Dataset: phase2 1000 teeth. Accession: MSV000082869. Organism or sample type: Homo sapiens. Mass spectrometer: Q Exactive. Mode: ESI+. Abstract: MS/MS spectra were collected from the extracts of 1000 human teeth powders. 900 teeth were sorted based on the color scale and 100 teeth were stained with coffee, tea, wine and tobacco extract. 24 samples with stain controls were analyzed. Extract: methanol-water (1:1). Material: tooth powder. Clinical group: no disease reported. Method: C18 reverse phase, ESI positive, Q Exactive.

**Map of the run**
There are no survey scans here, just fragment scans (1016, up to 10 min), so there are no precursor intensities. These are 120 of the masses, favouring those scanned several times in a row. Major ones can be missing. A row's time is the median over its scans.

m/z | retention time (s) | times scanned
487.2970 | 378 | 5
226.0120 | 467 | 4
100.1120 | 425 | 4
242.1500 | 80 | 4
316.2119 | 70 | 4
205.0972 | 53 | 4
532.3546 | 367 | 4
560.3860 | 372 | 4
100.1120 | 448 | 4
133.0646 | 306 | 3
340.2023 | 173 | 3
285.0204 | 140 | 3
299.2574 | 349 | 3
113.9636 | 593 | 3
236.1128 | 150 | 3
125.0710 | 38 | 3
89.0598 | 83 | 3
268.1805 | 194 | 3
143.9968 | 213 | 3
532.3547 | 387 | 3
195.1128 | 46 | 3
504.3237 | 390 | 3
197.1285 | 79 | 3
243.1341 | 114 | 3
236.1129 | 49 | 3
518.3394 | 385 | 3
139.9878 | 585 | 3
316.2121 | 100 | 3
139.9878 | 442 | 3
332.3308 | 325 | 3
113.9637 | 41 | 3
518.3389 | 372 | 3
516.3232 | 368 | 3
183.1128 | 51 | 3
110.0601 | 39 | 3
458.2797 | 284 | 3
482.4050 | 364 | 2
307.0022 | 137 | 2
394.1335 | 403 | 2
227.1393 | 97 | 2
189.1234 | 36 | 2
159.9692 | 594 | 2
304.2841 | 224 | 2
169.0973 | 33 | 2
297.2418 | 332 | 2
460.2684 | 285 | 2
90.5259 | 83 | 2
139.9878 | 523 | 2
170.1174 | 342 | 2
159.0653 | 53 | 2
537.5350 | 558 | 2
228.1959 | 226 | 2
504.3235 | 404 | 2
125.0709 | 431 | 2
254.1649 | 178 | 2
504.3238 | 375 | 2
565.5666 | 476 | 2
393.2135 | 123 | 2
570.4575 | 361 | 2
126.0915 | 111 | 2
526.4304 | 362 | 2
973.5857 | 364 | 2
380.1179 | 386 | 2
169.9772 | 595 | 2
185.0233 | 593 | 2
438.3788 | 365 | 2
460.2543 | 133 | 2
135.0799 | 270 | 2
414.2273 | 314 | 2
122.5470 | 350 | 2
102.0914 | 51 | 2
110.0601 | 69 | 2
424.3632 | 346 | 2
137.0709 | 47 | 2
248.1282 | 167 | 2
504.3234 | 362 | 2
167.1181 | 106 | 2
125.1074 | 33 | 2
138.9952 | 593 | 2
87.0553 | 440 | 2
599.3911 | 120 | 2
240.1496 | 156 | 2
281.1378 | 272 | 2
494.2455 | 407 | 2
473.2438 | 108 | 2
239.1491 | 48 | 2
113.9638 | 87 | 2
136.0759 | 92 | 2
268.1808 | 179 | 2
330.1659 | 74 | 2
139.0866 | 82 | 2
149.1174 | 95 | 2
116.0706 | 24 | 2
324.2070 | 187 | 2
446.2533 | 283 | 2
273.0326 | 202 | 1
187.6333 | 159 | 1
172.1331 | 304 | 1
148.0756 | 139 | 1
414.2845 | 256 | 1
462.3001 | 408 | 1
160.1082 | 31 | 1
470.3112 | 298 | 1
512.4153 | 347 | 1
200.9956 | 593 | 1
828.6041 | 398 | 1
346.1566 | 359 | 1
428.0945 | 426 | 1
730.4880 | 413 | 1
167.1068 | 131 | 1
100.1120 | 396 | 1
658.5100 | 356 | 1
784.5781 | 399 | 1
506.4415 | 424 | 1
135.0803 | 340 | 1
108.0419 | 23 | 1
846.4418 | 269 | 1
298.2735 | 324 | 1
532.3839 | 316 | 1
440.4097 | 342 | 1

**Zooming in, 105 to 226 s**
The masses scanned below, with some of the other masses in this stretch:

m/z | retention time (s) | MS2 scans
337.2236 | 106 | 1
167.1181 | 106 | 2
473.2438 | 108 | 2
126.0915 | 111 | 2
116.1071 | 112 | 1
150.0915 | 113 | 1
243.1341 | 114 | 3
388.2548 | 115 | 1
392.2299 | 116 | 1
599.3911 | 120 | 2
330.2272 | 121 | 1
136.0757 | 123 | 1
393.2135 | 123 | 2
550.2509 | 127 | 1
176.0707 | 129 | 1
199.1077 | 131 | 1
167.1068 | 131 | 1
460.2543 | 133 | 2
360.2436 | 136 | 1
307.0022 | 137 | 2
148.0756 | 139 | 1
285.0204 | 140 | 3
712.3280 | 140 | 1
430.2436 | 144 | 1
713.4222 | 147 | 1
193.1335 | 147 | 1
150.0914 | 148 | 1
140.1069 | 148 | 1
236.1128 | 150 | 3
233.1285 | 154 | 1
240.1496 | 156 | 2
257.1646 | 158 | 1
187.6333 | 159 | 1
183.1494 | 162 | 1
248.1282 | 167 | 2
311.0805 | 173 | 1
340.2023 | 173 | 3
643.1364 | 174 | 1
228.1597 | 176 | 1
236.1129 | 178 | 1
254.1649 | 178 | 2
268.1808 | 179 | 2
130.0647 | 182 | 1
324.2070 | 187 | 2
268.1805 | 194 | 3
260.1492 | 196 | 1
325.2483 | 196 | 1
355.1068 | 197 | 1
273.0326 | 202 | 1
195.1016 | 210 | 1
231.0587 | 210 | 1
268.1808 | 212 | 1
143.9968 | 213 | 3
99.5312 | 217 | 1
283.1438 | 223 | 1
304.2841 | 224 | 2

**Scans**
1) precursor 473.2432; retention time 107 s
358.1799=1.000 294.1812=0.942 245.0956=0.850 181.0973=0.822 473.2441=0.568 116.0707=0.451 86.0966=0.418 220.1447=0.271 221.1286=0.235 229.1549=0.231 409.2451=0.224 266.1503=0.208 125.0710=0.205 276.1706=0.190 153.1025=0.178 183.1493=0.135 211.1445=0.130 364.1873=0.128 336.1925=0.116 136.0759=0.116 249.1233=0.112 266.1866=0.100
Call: Ion C21H37N4O6S+, likely [M+H]+ of C21H36N4O6S; structure open.
Possible structures for C21H36N4O6S [M+H]+ (probability):
  CC(C)CC(NC(=O)C1CCCN1C(=O)C(N)CCS(C)=O)C(=O)N1CCCC1C(=O)O (in silico) (0.15)
  CCC(C)C(NC(=O)C1CCCN1C(=O)C(N)CCS(C)=O)C(=O)N1CCCC1C(=O)O (in silico) (0.05)
  other (0.80)
Fragment ions:
  86.0966: C5H12N+
  116.0707: C5H10NO2+
  125.0710: C6H9N2O+
  136.0759: C8H10NO+
  153.1025: C8H13N2O+
  181.0973: C9H13N2O2+
  183.1493: C10H19N2O+
  211.1445: C11H19N2O2+
  220.1447: C12H18N3O+
  221.1286: C12H17N2O2+
  229.1549: C11H21N2O3+
  249.1233: C13H17N2O3+
  266.1503: C13H20N3O3+
  266.1866: C14H24N3O2+
  276.1706: C15H22N3O2+
  294.1812: C15H24N3O3+
  336.1925: C17H26N3O4+
  358.1799: C16H28N3O4S+
  364.1873: C18H26N3O5+
  409.2451: C20H33N4O5+ loss of CH4OS
  473.2441: precursor

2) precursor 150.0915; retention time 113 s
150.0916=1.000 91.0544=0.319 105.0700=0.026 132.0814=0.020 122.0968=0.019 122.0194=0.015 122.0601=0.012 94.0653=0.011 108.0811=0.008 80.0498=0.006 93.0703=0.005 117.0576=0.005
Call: The ion is C9H12NO+.
Fragment ions:
  91.0544: C7H7+ loss of C2H5NO
  105.0700: C8H9+ loss of CH3NO
  122.0968: C8H12N+ loss of CO
  132.0814: C9H10N+ loss of H2O
  150.0916: precursor

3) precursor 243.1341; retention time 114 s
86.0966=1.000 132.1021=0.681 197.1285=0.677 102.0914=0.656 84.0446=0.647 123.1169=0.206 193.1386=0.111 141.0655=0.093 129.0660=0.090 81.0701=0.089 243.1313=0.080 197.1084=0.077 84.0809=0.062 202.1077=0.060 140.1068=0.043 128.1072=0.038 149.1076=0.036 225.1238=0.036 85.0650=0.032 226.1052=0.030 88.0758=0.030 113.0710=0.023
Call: The ion is C11H19N2O4+.
Possible structures (probability):
  Pyroglutamylleucine, CC(C)CC(NC(=O)C1CCC(=O)N1)C(=O)O as [M+H]+ (0.22)
  CC(C)CC1NC(=O)C(CCC(=O)O)NC1=O as [M+H]+ (0.11)
  Glu-Leu, CC(C)CC(NC(=O)C(N)CCC(=O)O)C(=O)O as [M+H-H2O]+ (0.06)
  PyroglutamylIsoleucine, CCC(C)C(NC(=O)C1CCC(=O)N1)C(=O)O as [M+H]+ (0.04)
  other (0.57)
Fragment ions:
  81.0701: C6H9+
  84.0446: C4H6NO+
  84.0809: C5H10N+
  86.0966: C5H12N+
  102.0914: C5H12NO+
  123.1169: C9H15+
  129.0660: C5H9N2O2+
  132.1021: C6H14NO2+
  140.1068: C8H14NO+
  141.0655: C6H9N2O2+
  197.1285: C10H17N2O2+ loss of CH2O2
  202.1077: C9H16NO4+ loss of C2H3N
  243.1313: precursor

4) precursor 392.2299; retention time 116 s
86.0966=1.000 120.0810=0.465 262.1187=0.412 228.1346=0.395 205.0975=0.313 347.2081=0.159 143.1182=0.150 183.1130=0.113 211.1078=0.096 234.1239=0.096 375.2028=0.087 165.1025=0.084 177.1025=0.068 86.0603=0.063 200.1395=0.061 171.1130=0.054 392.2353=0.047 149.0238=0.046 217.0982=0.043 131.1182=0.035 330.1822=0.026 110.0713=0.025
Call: Ion C19H30N5O4+, likely [M+H]+ of C19H29N5O4; structure open.
Fragment ions:
  86.0603: C4H8NO+
  86.0966: C5H12N+
  120.0810: C8H10N+
  143.1182: C7H15N2O+
  149.0238: C8H5O3+
  165.1025: C9H13N2O+
  171.1130: C8H15N2O2+
  177.1025: C10H13N2O+
  183.1130: C9H15N2O2+
  200.1395: C9H18N3O2+
  205.0975: C11H13N2O2+
  211.1078: C10H15N2O3+
  217.0982: C12H13N2O2+
  228.1346: C10H18N3O3+
  234.1239: C12H16N3O2+
  262.1187: C13H16N3O3+
  347.2081: C18H27N4O3+ loss of CH3NO
  375.2028: C19H27N4O4+ loss of NH3

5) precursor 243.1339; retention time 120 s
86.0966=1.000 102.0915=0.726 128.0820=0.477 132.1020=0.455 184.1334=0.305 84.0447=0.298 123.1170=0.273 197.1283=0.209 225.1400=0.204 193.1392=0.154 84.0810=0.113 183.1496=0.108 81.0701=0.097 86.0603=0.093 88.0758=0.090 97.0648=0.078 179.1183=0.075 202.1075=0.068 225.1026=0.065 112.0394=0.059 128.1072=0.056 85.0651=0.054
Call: The ion is C11H19N2O4+. Likely class: Carboxylic acids and derivatives.
Possible structures (probability):
  Pyroglutamylleucine, CC(C)CC(NC(=O)C1CCC(=O)N1)C(=O)O as [M+H]+ (0.22)
  CC(C)CC1NC(=O)C(CCC(=O)O)NC1=O as [M+H]+ (0.11)
  Glu-Leu, CC(C)CC(NC(=O)C(N)CCC(=O)O)C(=O)O as [M+H-H2O]+ (0.06)
  PyroglutamylIsoleucine, CCC(C)C(NC(=O)C1CCC(=O)N1)C(=O)O as [M+H]+ (0.04)
  other (0.57)
Fragment ions:
  81.0701: C6H9+
  84.0447: C4H6NO+
  84.0810: C5H10N+
  85.0651: C5H9O+
  86.0603: C4H8NO+
  86.0966: C5H12N+
  88.0758: C4H10NO+
  97.0648: C6H9O+
  102.0915: C5H12NO+
  112.0394: C5H6NO2+
  123.1170: C9H15+
  128.1072: C7H14NO+
  132.1020: C6H14NO2+
  179.1183: C10H15N2O+ loss of CH2O2 + H2O
  184.1334: C10H18NO2+ loss of CHNO2
  197.1283: C10H17N2O2+ loss of CH2O2
  202.1075: C9H16NO4+ loss of C2H3N

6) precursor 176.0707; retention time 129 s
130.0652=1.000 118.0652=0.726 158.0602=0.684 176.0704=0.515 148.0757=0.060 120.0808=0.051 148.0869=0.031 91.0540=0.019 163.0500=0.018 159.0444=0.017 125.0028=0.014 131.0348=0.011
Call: Ion C10H10NO2+, likely [M+H]+ of C10H9NO2; structure open.
Fragment ions:
  118.0652: C8H8N+ loss of C2H2O2
  120.0808: C8H10N+ loss of C2O2
  130.0652: C9H8N+ loss of CH2O2
  148.0757: C9H10NO+ loss of CO
  158.0602: C10H8NO+ loss of H2O
  176.0704: precursor

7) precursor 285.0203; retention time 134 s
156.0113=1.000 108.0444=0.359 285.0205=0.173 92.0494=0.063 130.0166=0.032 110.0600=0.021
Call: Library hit: Sulfachloropyridazine; C10H9ClN4O2S; [M+H]+; c1cc(N)ccc1S(=O)(=O)Nc1ccc(Cl)nn1.
Fragment ions:
  92.0494: C6H6N+ (piece *c1ccc(N)cc1)
  108.0444: C6H6NO+
  110.0600: C6H8NO+
  130.0166: C4H5ClN3+ (piece *Nc1ccc(Cl)nn1)
  156.0113: C6H6NO2S+ (piece *S(=O)(=O)c1ccc(N)cc1)
  285.0205: precursor

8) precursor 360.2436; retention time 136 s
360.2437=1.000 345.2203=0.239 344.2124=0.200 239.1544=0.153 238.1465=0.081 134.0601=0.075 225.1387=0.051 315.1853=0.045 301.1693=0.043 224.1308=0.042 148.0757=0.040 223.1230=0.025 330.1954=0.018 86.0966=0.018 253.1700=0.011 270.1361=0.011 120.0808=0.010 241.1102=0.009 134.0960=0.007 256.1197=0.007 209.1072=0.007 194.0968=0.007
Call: Likely 4-{bis[4-(dimethylamino)phenyl]methyl}-N-methylaniline, CNc1ccc(C(c2ccc(N(C)C)cc2)c2ccc(N(C)C)cc2)cc1 (C24H29N3, [M+H]+).
Possible structures for C24H29N3 [M+H]+ (probability):
  4-{bis[4-(dimethylamino)phenyl]methyl}-N-methylaniline, CNc1ccc(C(c2ccc(N(C)C)cc2)c2ccc(N(C)C)cc2)cc1 (0.72)
  other (0.28)
Fragment ions:
  86.0966: C5H12N+
  120.0808: C8H10N+ (piece *c1ccc(N(C)C)cc1)
  223.1230: C15H15N2+
  224.1308: C15H16N2+•
  225.1387: C15H17N2+
  238.1465: C16H18N2+•
  239.1544: C16H19N2+ (piece *C(c1ccc(NC)cc1)c1ccc(N(C)C)cc1)
  253.1700: C17H21N2+ (piece *C(c1ccc(N(C)C)cc1)c1ccc(N(C)C)cc1)
  301.1693: C21H21N2+ loss of C3H9N
  315.1853: C22H23N2+ loss of C2H7N
  330.1954: C22H24N3+ loss of C2H6
  344.2124: C23H26N3+ loss of CH4
  345.2203: C23H27N3+•
  360.2437: precursor

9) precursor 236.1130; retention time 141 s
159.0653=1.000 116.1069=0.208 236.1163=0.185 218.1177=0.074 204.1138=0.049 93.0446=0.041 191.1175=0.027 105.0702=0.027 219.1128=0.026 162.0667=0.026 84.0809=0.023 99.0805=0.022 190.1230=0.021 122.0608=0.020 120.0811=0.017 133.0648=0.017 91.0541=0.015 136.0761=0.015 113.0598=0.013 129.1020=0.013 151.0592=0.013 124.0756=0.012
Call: The ion is C9H18NO6+.
Fragment ions:
  159.0653: C7H11O4+ loss of C2H7NO2

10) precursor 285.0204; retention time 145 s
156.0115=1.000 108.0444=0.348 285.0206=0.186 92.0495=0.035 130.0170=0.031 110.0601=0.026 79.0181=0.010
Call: Sulfachloropyridazine, C10H9ClN4O2S, [M+H]+, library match (level 2). SMILES Nc1ccc(S(=O)(=O)Nc2ccc(Cl)nn2)cc1.
Fragment ions:
  92.0495: C6H6N+ (piece *c1ccc(N)cc1)
  108.0444: C6H6NO+
  110.0601: C6H8NO+
  130.0170: C4H5ClN3+ (piece *Nc1ccc(Cl)nn1)
  156.0115: C6H6NO2S+ (piece *S(=O)(=O)c1ccc(N)cc1)
  285.0206: precursor

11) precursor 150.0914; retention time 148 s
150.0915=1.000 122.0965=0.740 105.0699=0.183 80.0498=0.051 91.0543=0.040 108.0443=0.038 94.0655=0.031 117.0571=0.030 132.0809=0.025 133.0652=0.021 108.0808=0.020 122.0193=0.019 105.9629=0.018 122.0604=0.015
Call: The ion is C9H12NO+.
Fragment ions:
  80.0498: C5H6N+ loss of C4H6O
  91.0543: C7H7+ loss of C2H5NO
  94.0655: C6H8N+ loss of C3H4O
  105.0699: C8H9+ loss of CH3NO
  108.0443: C6H6NO+ loss of C3H6
  122.0965: C8H12N+ loss of CO
  150.0915: precursor

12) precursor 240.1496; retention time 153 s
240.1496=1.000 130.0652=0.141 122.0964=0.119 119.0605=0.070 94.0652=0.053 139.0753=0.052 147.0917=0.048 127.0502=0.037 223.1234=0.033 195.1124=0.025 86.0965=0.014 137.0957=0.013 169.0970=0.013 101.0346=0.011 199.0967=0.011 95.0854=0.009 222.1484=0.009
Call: Ion C15H18N3+, likely [M+H]+ of C15H17N3; structure open.
Possible structures for C15H17N3 [M+H]+ (probability):
  1-(3-ethylphenyl)-2-phenylguanidine, CCc1cccc(NC(N)=Nc2ccccc2)c1 (0.04)
  2-(2,3-dimethylphenyl)-1-phenylguanidine, Cc1cccc(N=C(N)Nc2ccccc2)c1C (0.03)
  2-(2,4-dimethylphenyl)-1-phenylguanidine, Cc1ccc(N=C(N)Nc2ccccc2)c(C)c1 (0.03)
  other (0.90)
Fragment ions:
  86.0965: C5H12N+
  94.0652: C6H8N+
  95.0854: C7H11+
  119.0605: C7H7N2+
  122.0964: C8H12N+
  130.0652: C9H8N+
  147.0917: C9H11N2+ loss of C6H7N
  223.1234: C15H15N2+ loss of NH3
  240.1496: precursor

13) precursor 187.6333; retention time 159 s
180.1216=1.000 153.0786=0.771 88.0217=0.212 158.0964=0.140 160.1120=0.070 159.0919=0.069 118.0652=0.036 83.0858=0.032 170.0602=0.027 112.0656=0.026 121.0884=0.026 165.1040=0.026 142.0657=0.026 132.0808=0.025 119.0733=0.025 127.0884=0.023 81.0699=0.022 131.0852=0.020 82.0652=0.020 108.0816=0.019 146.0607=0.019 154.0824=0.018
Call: Unknown.

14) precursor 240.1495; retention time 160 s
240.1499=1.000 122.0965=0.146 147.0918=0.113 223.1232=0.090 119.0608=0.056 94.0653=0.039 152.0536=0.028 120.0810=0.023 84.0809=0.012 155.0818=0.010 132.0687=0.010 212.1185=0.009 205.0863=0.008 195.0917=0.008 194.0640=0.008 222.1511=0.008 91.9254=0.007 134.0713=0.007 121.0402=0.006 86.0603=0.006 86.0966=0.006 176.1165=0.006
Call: Ion C15H18N3+, likely [M+H]+ of C15H17N3; structure open.
Fragment ions:
  84.0809: C5H10N+
  86.0966: C5H12N+
  94.0653: C6H8N+
  119.0608: C7H7N2+
  120.0810: C8H10N+
  122.0965: C8H12N+
  134.0713: C7H8N3+
  147.0918: C9H11N2+ loss of C6H7N
  195.0917: C13H11N2+ loss of C2H7N
  212.1185: C13H14N3+ loss of C2H4
  223.1232: C15H15N2+ loss of NH3
  240.1499: precursor

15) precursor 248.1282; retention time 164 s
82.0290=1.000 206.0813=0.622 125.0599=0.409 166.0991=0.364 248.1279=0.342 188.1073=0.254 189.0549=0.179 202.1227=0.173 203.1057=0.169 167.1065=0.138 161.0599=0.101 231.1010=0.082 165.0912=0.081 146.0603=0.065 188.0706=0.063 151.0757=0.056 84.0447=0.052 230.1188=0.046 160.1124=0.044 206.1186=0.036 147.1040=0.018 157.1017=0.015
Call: Ion C14H18NO3+, likely [M+H]+ of C14H17NO3; structure open.
Fragment ions:
  82.0290: C4H4NO+
  84.0447: C4H6NO+
  125.0599: C7H9O2+
  146.0603: C9H8NO+
  151.0757: C9H11O2+ loss of C5H7NO
  160.1124: C11H14N+ loss of C3H4O3
  161.0599: C10H9O2+ loss of C4H9NO
  165.0912: C10H13O2+ loss of C4H5NO
  166.0991: C10H14O2+•
  167.1065: C10H15O2+ loss of C4H3NO
  188.0706: C11H10NO2+ loss of C3H8O
  188.1073: C12H14NO+ loss of C2H4O2
  189.0549: C11H9O3+ loss of C3H9N
  202.1227: C13H16NO+ loss of CH2O2
  206.0813: C11H12NO3+ loss of C3H6
  230.1188: C14H16NO2+ loss of H2O
  231.1010: C14H15O3+ loss of NH3
  248.1279: precursor

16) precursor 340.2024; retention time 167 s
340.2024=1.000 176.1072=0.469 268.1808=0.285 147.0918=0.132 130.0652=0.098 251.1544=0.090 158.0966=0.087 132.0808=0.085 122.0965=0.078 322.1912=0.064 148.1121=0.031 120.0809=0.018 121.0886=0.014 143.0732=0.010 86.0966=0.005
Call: Ion C20H26N3O2+, likely [M+H]+ of C20H25N3O2; structure open.
Fragment ions:
  122.0965: C8H12N+
  130.0652: C9H8N+
  132.0808: C9H10N+
  147.0918: C9H11N2+
  148.1121: C10H14N+
  158.0966: C11H12N+
  176.1072: C11H14NO+
  251.1544: C17H19N2+ loss of C3H7NO2
  268.1808: C17H22N3+ loss of C3H4O2
  322.1912: C20H24N3O+ loss of H2O
  340.2024: precursor

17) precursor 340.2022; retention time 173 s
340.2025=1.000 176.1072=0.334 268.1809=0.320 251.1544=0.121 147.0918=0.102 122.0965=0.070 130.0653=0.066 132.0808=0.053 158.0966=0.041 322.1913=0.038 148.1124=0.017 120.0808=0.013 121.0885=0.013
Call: Ion C20H26N3O2+, likely [M+H]+ of C20H25N3O2; structure open.
Fragment ions:
  122.0965: C8H12N+
  130.0653: C9H8N+
  132.0808: C9H10N+
  147.0918: C9H11N2+
  148.1124: C10H14N+
  158.0966: C11H12N+
  176.1072: C11H14NO+
  251.1544: C17H19N2+ loss of C3H7NO2
  268.1809: C17H22N3+ loss of C3H4O2
  322.1913: C20H24N3O+ loss of H2O
  340.2025: precursor

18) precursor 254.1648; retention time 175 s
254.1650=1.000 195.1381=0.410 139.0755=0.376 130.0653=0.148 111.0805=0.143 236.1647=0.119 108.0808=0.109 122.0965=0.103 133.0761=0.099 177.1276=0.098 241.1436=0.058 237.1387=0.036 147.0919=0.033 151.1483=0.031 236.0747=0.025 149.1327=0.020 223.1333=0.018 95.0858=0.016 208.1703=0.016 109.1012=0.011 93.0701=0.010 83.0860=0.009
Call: Best ion formula, uncertain: C16H20N3+.

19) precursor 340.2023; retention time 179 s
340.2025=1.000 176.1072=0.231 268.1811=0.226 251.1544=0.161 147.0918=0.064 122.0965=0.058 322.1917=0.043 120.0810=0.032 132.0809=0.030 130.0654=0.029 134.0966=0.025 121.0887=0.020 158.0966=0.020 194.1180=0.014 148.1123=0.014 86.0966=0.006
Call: Ion C20H26N3O2+, likely [M+H]+ of C20H25N3O2; structure open.
Fragment ions:
  120.0810: C8H10N+
  122.0965: C8H12N+
  130.0654: C9H8N+
  132.0809: C9H10N+
  134.0966: C9H12N+
  147.0918: C9H11N2+
  148.1123: C10H14N+
  158.0966: C11H12N+
  176.1072: C11H14NO+
  194.1180: C11H16NO2+
  251.1544: C17H19N2+ loss of C3H7NO2
  268.1811: C17H22N3+ loss of C3H4O2
  322.1917: C20H24N3O+ loss of H2O
  340.2025: precursor

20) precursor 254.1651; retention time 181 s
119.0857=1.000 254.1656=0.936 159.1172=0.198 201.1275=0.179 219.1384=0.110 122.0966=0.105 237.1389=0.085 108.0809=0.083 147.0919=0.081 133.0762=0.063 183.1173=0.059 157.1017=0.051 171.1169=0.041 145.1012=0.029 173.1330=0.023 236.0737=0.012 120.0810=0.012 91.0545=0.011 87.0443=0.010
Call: Ion C16H20N3+, likely [M+H]+ of C16H19N3; structure open.
Possible structures for C16H19N3 [M+H]+ (probability):
  2-(2,6-dimethylphenyl)-1-(2-methylphenyl)guanidine, Cc1ccccc1NC(N)=Nc1c(C)cccc1C (0.12)
  1-(2,3-dimethylphenyl)-2-(2-methylphenyl)guanidine, Cc1ccccc1N=C(N)Nc1cccc(C)c1C (0.05)
  other (0.83)
Fragment ions:
  108.0809: C7H10N+
  119.0857: C9H11+
  122.0966: C8H12N+
  133.0762: C8H9N2+
  147.0919: C9H11N2+
  157.1017: C12H13+ loss of C4H7N3
  159.1172: C12H15+ loss of C4H5N3
  171.1169: C13H15+ loss of C3H5N3
  183.1173: C14H15+ loss of C2H5N3
  237.1389: C16H17N2+ loss of NH3
  254.1656: precursor

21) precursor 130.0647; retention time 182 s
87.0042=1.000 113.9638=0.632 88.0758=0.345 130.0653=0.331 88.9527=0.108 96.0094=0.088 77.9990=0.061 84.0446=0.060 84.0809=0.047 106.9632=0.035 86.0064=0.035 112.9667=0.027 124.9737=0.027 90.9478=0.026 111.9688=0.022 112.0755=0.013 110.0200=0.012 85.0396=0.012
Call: Unassigned.

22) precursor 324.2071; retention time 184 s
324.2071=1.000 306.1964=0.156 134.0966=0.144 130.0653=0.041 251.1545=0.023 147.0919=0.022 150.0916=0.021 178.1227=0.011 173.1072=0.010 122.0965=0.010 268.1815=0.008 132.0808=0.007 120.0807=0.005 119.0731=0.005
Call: Ion C20H26N3O+, likely [M+H]+ of C20H25N3O; structure open.
Fragment ions:
  122.0965: C8H12N+
  130.0653: C9H8N+
  132.0808: C9H10N+
  134.0966: C9H12N+
  147.0919: C9H11N2+
  150.0916: C9H12NO+
  173.1072: C11H13N2+
  178.1227: C11H16NO+
  251.1545: C17H19N2+ loss of C3H7NO
  268.1815: C17H22N3+ loss of C3H4O
  306.1964: C20H24N3+ loss of H2O
  324.2071: precursor

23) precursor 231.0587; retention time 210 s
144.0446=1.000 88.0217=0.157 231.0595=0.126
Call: [M+H]+ of C12H10N2OS; best candidate, uncertain: 3-(4,5-dihydro-1,3-thiazole-2-carbonyl)-1H-indole, O=C(C1=NCCS1)c1c[nH]c2ccccc12.
Possible structures for C12H10N2OS [M+H]+ (probability):
  3-(4,5-dihydro-1,3-thiazole-2-carbonyl)-1H-indole, O=C(C1=NCCS1)c1c[nH]c2ccccc12 (0.56)
  other (0.44)
Fragment ions:
  88.0217: C3H6NS+
  144.0446: C9H6NO+ loss of C3H5NS
  231.0595: precursor

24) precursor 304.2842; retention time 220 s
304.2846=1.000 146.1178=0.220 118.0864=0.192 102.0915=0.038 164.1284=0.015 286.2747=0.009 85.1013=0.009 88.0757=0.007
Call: The ion is C17H38NO3+.
Fragment ions:
  85.1013: C6H13+
  102.0915: C5H12NO+
  118.0864: C5H12NO2+
  146.1178: C7H16NO2+
  164.1284: C7H18NO3+
  286.2747: C17H36NO2+ loss of H2O
  304.2846: precursor

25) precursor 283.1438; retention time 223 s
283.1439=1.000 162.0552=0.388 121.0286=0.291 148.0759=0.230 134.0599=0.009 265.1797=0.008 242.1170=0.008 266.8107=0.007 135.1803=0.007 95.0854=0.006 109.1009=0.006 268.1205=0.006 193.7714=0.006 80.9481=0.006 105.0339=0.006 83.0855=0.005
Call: [M+H]+ of C17H18N2O2; best candidate, uncertain: N-[4-[4-(dimethylamino)benzoyl]phenyl]acetamide, CC(=O)Nc1ccc(C(=O)c2ccc(N(C)C)cc2)cc1.
Possible structures for C17H18N2O2 [M+H]+ (probability):
  N-[4-[4-(dimethylamino)benzoyl]phenyl]acetamide, CC(=O)Nc1ccc(C(=O)c2ccc(N(C)C)cc2)cc1 (0.57)
  other (0.43)
Fragment ions:
  121.0286: C7H5O2+
  148.0759: C9H10NO+
  162.0552: C9H8NO2+
  283.1439: precursor

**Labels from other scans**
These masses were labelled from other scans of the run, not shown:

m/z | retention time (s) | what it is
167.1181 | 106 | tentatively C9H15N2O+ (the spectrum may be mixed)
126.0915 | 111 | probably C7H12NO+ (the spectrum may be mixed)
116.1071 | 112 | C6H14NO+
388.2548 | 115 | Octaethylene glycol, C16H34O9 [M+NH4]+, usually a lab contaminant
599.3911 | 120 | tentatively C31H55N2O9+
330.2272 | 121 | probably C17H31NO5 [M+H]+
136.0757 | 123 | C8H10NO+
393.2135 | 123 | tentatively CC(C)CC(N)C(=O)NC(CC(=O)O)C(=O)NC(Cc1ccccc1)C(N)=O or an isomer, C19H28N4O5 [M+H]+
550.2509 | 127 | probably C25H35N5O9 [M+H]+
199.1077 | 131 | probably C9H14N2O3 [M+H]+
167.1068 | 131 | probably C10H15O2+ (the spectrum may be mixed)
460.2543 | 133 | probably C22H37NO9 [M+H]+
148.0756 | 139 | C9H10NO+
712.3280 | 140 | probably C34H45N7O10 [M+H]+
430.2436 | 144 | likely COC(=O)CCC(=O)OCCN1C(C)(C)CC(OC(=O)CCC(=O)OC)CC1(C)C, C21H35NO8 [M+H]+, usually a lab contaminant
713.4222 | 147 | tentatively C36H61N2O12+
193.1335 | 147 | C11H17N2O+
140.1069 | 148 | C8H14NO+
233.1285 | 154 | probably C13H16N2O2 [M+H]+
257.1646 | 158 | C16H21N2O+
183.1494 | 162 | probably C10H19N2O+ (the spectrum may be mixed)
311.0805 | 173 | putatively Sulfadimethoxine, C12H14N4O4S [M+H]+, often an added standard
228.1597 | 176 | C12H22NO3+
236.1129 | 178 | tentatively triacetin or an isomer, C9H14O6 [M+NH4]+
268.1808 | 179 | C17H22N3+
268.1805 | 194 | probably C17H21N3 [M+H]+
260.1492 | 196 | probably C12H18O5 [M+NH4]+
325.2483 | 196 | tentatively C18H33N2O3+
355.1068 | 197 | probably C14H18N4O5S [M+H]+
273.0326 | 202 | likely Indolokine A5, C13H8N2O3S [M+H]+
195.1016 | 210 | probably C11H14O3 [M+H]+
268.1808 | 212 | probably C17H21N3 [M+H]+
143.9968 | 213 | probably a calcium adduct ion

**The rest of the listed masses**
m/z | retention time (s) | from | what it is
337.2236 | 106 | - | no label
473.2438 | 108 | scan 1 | probably C21H36N4O6S [M+H]+
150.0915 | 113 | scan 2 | C9H12NO+
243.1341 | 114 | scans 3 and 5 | C11H19N2O4+
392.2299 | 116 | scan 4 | probably C19H29N5O4 [M+H]+
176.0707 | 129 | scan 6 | probably C10H9NO2 [M+H]+
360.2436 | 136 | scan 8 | likely 4-{bis[4-(dimethylamino)phenyl]methyl}-N-methylaniline, C24H29N3 [M+H]+, usually a lab contaminant
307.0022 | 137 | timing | probably [M+Na]+ of the molecule that gives 285.0204 (putatively Sulfachloropyridazine), often an added standard
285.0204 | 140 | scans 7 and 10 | putatively Sulfachloropyridazine, C10H9ClN4O2S [M+H]+, often an added standard
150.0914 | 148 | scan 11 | C9H12NO+
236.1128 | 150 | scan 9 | C9H18NO6+
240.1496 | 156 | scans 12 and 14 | probably C15H17N3 [M+H]+
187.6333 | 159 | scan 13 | no label
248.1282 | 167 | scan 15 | probably C14H17NO3 [M+H]+
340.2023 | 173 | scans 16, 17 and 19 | probably C20H25N3O2 [M+H]+
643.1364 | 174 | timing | probably [2M+Na]+ of the molecule that gives 311.0805 (putatively Sulfadimethoxine), often an added standard
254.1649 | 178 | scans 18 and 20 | probably C16H19N3 [M+H]+
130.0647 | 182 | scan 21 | no label
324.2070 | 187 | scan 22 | probably C20H25N3O [M+H]+
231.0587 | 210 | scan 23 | tentatively 3-(4,5-dihydro-1,3-thiazole-2-carbonyl)-1H-indole, C12H10N2OS [M+H]+
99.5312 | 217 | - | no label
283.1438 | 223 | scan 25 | tentatively N-[4-[4-(dimethylamino)benzoyl]phenyl]acetamide, C17H18N2O2 [M+H]+
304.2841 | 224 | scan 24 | C17H38NO3+

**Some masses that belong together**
- At 140 s, 2 masses probably come from one molecule, putatively Sulfachloropyridazine (C10H9ClN4O2S), often an added standard: 285.0204 [M+H]+ and 307.0022 [M+Na]+.
- At 173 s, 2 masses probably come from one molecule, putatively Sulfadimethoxine (C12H14N4O4S), often an added standard: 311.0805 [M+H]+ and 643.1364 [2M+Na]+.